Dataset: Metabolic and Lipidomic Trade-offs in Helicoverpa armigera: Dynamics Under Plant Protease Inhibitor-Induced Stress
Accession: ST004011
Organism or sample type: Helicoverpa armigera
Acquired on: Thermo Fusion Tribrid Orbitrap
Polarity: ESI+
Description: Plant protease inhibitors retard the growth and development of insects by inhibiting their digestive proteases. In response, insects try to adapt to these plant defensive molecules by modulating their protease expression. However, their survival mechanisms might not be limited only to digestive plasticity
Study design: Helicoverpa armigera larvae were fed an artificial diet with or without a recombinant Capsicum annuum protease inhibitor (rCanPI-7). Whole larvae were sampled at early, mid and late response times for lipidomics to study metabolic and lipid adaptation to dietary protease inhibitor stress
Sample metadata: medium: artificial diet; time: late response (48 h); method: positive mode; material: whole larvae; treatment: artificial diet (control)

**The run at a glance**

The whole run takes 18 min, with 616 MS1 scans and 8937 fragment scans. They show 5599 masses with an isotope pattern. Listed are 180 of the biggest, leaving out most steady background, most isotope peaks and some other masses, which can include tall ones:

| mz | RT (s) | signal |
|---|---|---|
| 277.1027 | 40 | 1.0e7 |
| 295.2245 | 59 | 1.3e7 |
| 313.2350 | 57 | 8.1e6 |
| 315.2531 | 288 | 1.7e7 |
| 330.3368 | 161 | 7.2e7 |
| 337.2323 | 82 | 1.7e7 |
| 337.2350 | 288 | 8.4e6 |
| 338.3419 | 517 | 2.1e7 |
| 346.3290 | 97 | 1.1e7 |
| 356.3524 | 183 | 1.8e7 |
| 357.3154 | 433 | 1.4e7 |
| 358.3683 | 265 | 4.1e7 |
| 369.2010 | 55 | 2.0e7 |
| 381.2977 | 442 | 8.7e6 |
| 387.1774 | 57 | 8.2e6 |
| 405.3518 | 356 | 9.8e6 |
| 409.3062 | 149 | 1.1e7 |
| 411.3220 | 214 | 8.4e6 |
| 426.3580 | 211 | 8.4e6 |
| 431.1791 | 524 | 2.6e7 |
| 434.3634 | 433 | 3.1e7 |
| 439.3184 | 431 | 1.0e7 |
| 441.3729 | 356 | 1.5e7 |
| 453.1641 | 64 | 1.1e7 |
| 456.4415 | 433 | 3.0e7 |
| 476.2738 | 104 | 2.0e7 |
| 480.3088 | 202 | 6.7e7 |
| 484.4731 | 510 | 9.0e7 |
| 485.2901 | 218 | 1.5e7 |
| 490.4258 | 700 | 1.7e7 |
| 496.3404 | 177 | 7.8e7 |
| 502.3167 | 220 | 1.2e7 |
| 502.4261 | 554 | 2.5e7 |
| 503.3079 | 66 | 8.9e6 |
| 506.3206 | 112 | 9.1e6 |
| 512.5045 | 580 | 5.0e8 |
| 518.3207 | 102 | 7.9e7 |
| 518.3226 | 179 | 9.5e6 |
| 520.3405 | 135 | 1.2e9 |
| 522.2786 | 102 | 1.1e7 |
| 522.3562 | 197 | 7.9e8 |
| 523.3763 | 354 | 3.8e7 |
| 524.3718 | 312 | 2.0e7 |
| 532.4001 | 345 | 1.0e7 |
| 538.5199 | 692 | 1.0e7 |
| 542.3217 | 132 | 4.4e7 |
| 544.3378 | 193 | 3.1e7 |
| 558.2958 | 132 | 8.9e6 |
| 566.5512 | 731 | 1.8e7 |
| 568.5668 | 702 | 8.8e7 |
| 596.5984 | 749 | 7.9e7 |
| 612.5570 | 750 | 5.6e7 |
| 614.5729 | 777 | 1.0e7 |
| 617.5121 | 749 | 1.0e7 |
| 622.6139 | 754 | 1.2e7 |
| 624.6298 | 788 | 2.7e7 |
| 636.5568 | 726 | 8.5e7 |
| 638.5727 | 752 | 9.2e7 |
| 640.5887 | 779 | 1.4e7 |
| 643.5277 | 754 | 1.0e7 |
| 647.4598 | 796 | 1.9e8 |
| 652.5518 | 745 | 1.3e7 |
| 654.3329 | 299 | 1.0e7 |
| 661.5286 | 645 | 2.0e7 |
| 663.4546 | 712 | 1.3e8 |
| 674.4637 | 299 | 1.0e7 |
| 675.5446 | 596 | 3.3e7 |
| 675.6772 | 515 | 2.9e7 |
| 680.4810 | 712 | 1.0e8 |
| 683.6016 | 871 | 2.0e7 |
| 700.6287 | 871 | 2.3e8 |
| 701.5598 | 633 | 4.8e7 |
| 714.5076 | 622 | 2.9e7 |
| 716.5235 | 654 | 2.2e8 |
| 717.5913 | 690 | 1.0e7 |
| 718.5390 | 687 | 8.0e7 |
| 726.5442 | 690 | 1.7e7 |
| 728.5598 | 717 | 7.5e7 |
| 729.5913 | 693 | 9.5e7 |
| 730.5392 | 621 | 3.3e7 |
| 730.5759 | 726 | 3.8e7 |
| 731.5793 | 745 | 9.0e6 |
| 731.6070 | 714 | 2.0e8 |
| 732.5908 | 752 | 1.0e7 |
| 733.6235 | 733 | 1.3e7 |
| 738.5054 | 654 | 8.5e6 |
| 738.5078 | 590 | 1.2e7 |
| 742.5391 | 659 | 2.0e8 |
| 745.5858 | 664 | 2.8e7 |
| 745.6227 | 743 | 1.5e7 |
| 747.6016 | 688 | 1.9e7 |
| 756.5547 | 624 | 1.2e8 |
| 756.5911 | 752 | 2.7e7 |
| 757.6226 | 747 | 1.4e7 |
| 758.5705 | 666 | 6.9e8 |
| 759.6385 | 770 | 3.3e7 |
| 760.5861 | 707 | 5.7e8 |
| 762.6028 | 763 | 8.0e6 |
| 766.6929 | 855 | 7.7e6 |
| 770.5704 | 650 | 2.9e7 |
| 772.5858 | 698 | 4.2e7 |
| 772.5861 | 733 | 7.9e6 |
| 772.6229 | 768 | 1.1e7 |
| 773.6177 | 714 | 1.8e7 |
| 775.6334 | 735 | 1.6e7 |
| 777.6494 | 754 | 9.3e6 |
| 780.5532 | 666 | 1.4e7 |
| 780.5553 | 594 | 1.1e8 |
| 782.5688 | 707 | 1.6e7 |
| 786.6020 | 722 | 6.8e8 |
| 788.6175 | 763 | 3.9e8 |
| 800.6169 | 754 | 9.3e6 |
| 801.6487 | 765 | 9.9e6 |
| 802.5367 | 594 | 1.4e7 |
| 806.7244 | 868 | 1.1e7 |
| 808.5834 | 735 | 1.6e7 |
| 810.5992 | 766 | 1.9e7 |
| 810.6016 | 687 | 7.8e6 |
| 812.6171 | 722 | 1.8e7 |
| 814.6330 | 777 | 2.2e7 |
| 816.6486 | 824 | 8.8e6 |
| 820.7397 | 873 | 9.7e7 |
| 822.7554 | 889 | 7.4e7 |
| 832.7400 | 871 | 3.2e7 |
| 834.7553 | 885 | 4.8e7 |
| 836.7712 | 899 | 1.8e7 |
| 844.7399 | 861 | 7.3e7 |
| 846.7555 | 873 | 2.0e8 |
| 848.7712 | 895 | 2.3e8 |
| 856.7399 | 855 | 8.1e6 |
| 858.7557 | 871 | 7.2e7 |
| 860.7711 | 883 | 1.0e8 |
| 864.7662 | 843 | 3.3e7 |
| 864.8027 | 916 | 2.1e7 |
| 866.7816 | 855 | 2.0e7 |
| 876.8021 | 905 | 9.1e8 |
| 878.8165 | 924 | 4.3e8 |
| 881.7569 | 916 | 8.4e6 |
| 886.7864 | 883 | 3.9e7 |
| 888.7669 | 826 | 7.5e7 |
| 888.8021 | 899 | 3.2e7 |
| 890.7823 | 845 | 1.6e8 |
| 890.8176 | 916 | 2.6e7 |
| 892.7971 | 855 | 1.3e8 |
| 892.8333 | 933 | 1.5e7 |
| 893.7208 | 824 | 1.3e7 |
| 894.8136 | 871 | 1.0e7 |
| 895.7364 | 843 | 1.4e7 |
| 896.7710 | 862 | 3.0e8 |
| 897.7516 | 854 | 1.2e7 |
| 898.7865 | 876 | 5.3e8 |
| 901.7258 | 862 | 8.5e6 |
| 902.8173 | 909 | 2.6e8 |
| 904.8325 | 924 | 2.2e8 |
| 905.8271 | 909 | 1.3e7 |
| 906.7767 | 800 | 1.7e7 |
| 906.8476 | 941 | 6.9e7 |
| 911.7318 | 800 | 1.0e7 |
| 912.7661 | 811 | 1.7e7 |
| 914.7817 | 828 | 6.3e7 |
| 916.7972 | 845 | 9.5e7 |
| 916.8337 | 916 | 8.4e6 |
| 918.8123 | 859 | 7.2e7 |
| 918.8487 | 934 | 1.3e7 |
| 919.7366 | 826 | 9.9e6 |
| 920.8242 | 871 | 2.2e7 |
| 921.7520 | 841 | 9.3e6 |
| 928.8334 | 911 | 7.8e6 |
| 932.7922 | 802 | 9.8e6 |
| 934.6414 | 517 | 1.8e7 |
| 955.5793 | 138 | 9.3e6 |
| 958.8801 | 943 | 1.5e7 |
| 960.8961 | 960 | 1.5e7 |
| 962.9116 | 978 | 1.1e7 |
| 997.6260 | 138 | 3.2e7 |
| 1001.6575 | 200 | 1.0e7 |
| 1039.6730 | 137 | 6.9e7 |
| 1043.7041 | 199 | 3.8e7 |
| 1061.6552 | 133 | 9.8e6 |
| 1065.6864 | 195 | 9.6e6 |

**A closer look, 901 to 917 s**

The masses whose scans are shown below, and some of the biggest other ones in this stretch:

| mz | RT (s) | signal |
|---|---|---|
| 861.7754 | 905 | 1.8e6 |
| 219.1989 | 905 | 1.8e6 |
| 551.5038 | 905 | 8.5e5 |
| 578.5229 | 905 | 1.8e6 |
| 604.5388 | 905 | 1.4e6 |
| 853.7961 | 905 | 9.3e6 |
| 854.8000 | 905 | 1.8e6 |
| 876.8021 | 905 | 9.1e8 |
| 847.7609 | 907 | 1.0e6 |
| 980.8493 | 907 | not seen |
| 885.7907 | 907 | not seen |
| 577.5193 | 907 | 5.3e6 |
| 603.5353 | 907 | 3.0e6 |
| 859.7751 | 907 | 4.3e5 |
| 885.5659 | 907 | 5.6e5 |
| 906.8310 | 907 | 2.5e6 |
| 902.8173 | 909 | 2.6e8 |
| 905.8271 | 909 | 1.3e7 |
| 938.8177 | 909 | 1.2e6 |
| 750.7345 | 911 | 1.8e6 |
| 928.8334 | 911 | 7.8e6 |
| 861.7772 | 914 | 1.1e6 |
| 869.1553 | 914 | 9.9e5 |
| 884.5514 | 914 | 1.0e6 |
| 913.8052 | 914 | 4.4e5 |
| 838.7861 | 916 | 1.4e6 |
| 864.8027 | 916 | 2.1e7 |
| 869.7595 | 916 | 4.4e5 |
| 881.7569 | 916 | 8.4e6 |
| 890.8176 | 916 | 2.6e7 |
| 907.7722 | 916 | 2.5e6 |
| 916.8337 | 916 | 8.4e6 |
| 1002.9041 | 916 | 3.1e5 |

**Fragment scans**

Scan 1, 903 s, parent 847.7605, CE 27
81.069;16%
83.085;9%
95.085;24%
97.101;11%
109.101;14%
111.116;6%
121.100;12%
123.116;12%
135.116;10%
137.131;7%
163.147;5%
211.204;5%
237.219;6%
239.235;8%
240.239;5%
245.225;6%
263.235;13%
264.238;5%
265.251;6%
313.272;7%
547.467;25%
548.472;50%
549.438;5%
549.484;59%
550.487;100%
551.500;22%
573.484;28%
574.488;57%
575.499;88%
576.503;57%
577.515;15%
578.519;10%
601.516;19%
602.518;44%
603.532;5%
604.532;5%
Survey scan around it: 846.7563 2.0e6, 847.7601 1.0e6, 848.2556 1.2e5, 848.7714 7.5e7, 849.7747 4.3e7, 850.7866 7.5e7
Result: Ion formula C53H100NO6+; adduct and structure open. What was isolated is the M+1 isotope of that ion. (p = 0.96)

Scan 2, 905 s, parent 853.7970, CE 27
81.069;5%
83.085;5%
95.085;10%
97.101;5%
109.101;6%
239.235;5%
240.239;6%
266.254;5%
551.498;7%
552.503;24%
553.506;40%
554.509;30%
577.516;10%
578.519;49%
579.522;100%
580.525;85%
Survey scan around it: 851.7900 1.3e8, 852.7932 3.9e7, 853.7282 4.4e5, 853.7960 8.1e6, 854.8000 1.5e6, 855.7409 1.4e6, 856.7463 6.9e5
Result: By mass alone: 109.101 C8H13+, 95.085 C7H11+, 83.085 C6H11+, 81.069 C6H9+.

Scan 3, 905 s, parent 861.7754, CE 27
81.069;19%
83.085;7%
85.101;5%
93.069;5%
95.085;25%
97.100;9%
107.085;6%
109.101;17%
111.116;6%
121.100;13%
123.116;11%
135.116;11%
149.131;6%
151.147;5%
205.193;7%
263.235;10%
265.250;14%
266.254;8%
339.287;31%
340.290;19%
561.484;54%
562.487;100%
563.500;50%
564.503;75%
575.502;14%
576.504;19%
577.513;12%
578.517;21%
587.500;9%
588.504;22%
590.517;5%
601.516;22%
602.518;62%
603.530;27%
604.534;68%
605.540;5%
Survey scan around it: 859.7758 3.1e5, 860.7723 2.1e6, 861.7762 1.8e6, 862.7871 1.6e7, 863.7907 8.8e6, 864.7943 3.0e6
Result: Best ion formula, uncertain: C54H102NO6+. What was isolated is the M+1 isotope of that ion.

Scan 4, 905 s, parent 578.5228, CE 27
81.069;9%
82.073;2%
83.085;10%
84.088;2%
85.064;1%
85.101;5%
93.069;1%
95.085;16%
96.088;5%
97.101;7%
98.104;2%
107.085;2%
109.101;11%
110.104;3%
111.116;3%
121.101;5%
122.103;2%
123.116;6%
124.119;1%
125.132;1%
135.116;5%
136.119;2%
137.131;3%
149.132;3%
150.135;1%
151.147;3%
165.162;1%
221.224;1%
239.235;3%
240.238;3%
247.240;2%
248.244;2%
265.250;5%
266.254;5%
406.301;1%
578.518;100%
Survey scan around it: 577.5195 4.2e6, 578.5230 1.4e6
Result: Best ion formula, uncertain: C37H69O4+.

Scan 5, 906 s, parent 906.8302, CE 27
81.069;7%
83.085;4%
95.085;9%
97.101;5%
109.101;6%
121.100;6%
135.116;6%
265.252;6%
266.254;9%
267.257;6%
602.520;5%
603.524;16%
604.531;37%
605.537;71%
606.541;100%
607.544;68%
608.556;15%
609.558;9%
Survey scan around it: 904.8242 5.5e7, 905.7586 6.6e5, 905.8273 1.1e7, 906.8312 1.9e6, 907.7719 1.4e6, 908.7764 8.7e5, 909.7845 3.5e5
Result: By mass alone: 135.116 C10H15+, 121.100 C9H13+, 109.101 C8H13+, 97.101 C7H13+, 95.085 C7H11+, 81.069 C6H9+.

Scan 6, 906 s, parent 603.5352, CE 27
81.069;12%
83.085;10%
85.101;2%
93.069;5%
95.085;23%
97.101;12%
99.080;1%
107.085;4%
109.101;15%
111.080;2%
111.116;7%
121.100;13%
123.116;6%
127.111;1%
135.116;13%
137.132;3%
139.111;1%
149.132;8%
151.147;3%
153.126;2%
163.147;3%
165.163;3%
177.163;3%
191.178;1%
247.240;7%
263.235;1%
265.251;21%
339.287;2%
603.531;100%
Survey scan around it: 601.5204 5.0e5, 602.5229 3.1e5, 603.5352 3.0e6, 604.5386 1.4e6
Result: Ion formula C39H71O4+; adduct and structure open. (p = 1.00).
Peak formulas, by exact mass:
  m/z 603.531 C39H71O4+ precursor
  m/z 339.287 C21H39O3+
  m/z 265.251 C18H33O+
  m/z 263.235 C18H31O+
  m/z 247.240 C18H31+
  m/z 191.178 C14H23+
  m/z 177.163 C13H21+
  m/z 165.163 C12H21+
  m/z 163.147 C12H19+
  m/z 153.126 C10H17O+
  m/z 151.147 C11H19+
  m/z 149.132 C11H17+
  m/z 139.111 C9H15O+
  m/z 137.132 C10H17+
  m/z 135.116 C10H15+
  m/z 127.111 C8H15O+
  m/z 123.116 C9H15+
  m/z 121.100 C9H13+
  m/z 111.116 C8H15+
  m/z 111.080 C7H11O+
  m/z 109.101 C8H13+
  m/z 107.085 C8H11+
  m/z 99.080 C6H11O+
  m/z 97.101 C7H13+
  m/z 95.085 C7H11+
  m/z 93.069 C7H9+
  m/z 85.101 C6H13+
  m/z 83.085 C6H11+
  m/z 81.069 C6H9+

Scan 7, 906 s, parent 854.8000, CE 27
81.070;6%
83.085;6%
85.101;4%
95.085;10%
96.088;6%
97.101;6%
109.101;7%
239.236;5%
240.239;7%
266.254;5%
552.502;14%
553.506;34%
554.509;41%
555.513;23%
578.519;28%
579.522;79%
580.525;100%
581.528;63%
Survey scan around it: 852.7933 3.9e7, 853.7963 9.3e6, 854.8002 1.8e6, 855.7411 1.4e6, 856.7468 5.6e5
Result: By mass alone: 109.101 C8H13+, 97.101 C7H13+, 95.085 C7H11+, 83.085 C6H11+, 81.070 C6H9+.

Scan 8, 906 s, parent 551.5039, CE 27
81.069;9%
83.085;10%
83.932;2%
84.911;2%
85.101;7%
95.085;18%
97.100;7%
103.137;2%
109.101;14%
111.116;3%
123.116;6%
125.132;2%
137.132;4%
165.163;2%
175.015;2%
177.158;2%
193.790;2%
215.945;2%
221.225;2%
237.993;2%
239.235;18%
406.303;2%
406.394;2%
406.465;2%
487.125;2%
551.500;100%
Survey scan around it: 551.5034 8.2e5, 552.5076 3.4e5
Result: Ion formula C35H67O4+; adduct and structure open. (p = 1.00).
Peak formulas, by exact mass:
  m/z 551.500 C35H67O4+ precursor
  m/z 239.235 C16H31O+
  m/z 221.225 C16H29+
  m/z 165.163 C12H21+
  m/z 137.132 C10H17+
  m/z 125.132 C9H17+
  m/z 123.116 C9H15+
  m/z 111.116 C8H15+
  m/z 109.101 C8H13+
  m/z 97.100 C7H13+
  m/z 95.085 C7H11+
  m/z 85.101 C6H13+
  m/z 83.085 C6H11+
  m/z 81.069 C6H9+

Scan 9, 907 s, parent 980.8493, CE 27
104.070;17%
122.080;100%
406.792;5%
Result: By mass alone: 122.080 C4H12NO3+, 104.070 C4H10NO2+.

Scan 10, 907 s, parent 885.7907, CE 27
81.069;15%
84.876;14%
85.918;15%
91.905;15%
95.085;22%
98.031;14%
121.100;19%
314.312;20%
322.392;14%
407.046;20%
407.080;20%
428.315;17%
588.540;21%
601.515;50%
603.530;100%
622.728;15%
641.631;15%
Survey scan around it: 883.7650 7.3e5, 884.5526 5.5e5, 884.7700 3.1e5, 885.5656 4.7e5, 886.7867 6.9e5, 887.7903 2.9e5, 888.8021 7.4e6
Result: Likely formula C57H104O6 ([M+H]+, ion C57H105O6+). (p = 1.00).
Peak formulas, by exact mass:
  m/z 603.530 C39H71O4+
  m/z 601.515 C39H69O4+
  m/z 121.100 C9H13+
  m/z 95.085 C7H11+
  m/z 81.069 C6H9+

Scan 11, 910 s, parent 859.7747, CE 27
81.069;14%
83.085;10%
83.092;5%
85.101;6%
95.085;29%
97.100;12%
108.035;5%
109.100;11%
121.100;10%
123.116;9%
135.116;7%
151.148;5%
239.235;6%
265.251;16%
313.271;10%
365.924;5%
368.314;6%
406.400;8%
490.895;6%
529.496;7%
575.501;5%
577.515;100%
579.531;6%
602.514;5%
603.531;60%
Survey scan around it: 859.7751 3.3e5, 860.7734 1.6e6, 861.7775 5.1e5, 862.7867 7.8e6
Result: By mass alone: 151.148 C11H19+, 135.116 C10H15+, 123.116 C9H15+, 121.100 C9H13+, 109.100 C8H13+, 97.100 C7H13+, 95.085 C7H11+, 85.101 C6H13+, 83.085 C6H11+, 81.069 C6H9+.

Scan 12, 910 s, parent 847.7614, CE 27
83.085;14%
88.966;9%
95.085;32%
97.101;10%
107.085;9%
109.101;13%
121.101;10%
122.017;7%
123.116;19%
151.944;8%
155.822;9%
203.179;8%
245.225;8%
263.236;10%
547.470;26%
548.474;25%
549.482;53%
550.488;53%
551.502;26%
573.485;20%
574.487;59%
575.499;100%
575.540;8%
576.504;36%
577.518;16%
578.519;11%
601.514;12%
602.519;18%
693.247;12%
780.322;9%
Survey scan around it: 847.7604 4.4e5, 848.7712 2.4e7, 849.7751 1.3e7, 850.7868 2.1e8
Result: Best ion formula, uncertain: C53H100NO6+.

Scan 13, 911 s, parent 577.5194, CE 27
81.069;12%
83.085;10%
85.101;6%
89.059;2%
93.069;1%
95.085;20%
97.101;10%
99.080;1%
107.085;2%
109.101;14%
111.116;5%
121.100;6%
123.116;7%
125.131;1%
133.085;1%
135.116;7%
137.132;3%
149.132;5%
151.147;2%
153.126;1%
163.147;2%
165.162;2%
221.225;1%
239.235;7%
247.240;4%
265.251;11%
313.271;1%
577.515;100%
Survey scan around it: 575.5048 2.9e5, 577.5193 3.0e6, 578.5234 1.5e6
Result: Ion formula C37H69O4+; adduct and structure open. (p = 1.00).
Peak formulas, by exact mass:
  m/z 577.515 C37H69O4+ precursor
  m/z 313.271 C19H37O3+
  m/z 265.251 C18H33O+
  m/z 247.240 C18H31+
  m/z 239.235 C16H31O+
  m/z 221.225 C16H29+
  m/z 165.162 C12H21+
  m/z 163.147 C12H19+
  m/z 153.126 C10H17O+
  m/z 151.147 C11H19+
  m/z 149.132 C11H17+
  m/z 137.132 C10H17+
  m/z 135.116 C10H15+
  m/z 125.131 C9H17+
  m/z 123.116 C9H15+
  m/z 121.100 C9H13+
  m/z 111.116 C8H15+
  m/z 109.101 C8H13+
  m/z 107.085 C8H11+
  m/z 99.080 C6H11O+
  m/z 97.101 C7H13+
  m/z 95.085 C7H11+
  m/z 93.069 C7H9+
  m/z 85.101 C6H13+
  m/z 83.085 C6H11+
  m/z 81.069 C6H9+

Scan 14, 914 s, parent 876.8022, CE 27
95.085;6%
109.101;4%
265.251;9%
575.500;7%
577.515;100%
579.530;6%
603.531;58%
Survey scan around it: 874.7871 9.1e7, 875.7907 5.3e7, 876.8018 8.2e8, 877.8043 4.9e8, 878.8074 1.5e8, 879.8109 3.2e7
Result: Lipid: TG 52:2 (C55H102O6, [M+NH4]+).
Peak formulas, by exact mass:
  m/z 603.531 C39H71O4+
  m/z 579.530 C37H71O4+
  m/z 577.515 C37H69O4+
  m/z 575.500 C37H67O4+
  m/z 265.251 C18H33O+
  m/z 109.101 C8H13+
  m/z 95.085 C7H11+

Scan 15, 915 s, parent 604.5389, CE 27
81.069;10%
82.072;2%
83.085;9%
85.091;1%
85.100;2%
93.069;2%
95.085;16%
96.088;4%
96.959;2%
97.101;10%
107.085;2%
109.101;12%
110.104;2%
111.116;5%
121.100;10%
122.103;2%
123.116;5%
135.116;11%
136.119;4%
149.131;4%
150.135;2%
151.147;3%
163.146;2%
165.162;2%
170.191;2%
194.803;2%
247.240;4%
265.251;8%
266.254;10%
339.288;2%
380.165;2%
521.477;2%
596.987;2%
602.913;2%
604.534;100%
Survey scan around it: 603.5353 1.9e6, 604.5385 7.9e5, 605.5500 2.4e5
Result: Best ion formula, uncertain: C39H71O4+.

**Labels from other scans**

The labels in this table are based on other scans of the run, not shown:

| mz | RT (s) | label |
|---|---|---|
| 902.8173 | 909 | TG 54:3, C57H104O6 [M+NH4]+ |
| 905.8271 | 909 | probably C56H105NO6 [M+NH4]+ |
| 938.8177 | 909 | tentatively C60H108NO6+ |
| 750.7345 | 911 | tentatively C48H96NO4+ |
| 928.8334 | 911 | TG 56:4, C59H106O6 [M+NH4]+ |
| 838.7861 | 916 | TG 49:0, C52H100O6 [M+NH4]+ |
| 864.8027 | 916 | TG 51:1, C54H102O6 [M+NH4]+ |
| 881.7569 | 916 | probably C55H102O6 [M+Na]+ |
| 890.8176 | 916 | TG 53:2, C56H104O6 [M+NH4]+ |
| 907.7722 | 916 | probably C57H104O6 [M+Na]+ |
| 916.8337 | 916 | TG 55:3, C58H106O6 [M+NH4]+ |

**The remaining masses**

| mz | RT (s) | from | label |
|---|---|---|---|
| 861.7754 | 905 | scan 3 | perhaps an isotope peak of C54H102NO6+ |
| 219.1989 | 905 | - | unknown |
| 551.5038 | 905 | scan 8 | C35H67O4+ |
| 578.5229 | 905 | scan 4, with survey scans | probably an isotope peak of 577.5193 |
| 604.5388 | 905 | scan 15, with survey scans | probably an isotope peak of 603.5353 |
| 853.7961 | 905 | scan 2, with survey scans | probably an isotope peak of 850.7867 |
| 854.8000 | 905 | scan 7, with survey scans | probably an isotope peak of 850.7867 |
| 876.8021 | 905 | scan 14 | TG 52:2, C55H102O6 [M+NH4]+ |
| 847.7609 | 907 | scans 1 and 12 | perhaps an isotope peak of C53H100NO6+ |
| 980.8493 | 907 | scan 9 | unknown |
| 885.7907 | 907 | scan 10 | probably C57H104O6 [M+H]+ (not in the survey scan, so doubtful) |
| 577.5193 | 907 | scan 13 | C37H69O4+ |
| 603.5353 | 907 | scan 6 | C39H71O4+ |
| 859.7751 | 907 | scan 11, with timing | probably [M+H]+ of the molecule that gives 876.8021 (TG 52:2) |
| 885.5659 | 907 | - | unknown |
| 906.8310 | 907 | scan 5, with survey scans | probably an isotope peak of 905.8271 |
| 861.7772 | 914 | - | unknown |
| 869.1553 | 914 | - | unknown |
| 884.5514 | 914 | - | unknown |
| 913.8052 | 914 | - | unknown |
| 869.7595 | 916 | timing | probably [M+Na]+ of the molecule that gives 864.8027 (TG 51:1) |
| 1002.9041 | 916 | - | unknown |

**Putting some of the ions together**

- At 905 s, 2 masses probably come from one molecule, TG 52:2 (C55H102O6): 876.8021 [M+NH4]+ and 859.7751 [M+H]+.
- At 916 s, 2 masses probably come from one molecule, TG 51:1 (C54H102O6): 864.8027 [M+NH4]+ and 869.7595 [M+Na]+.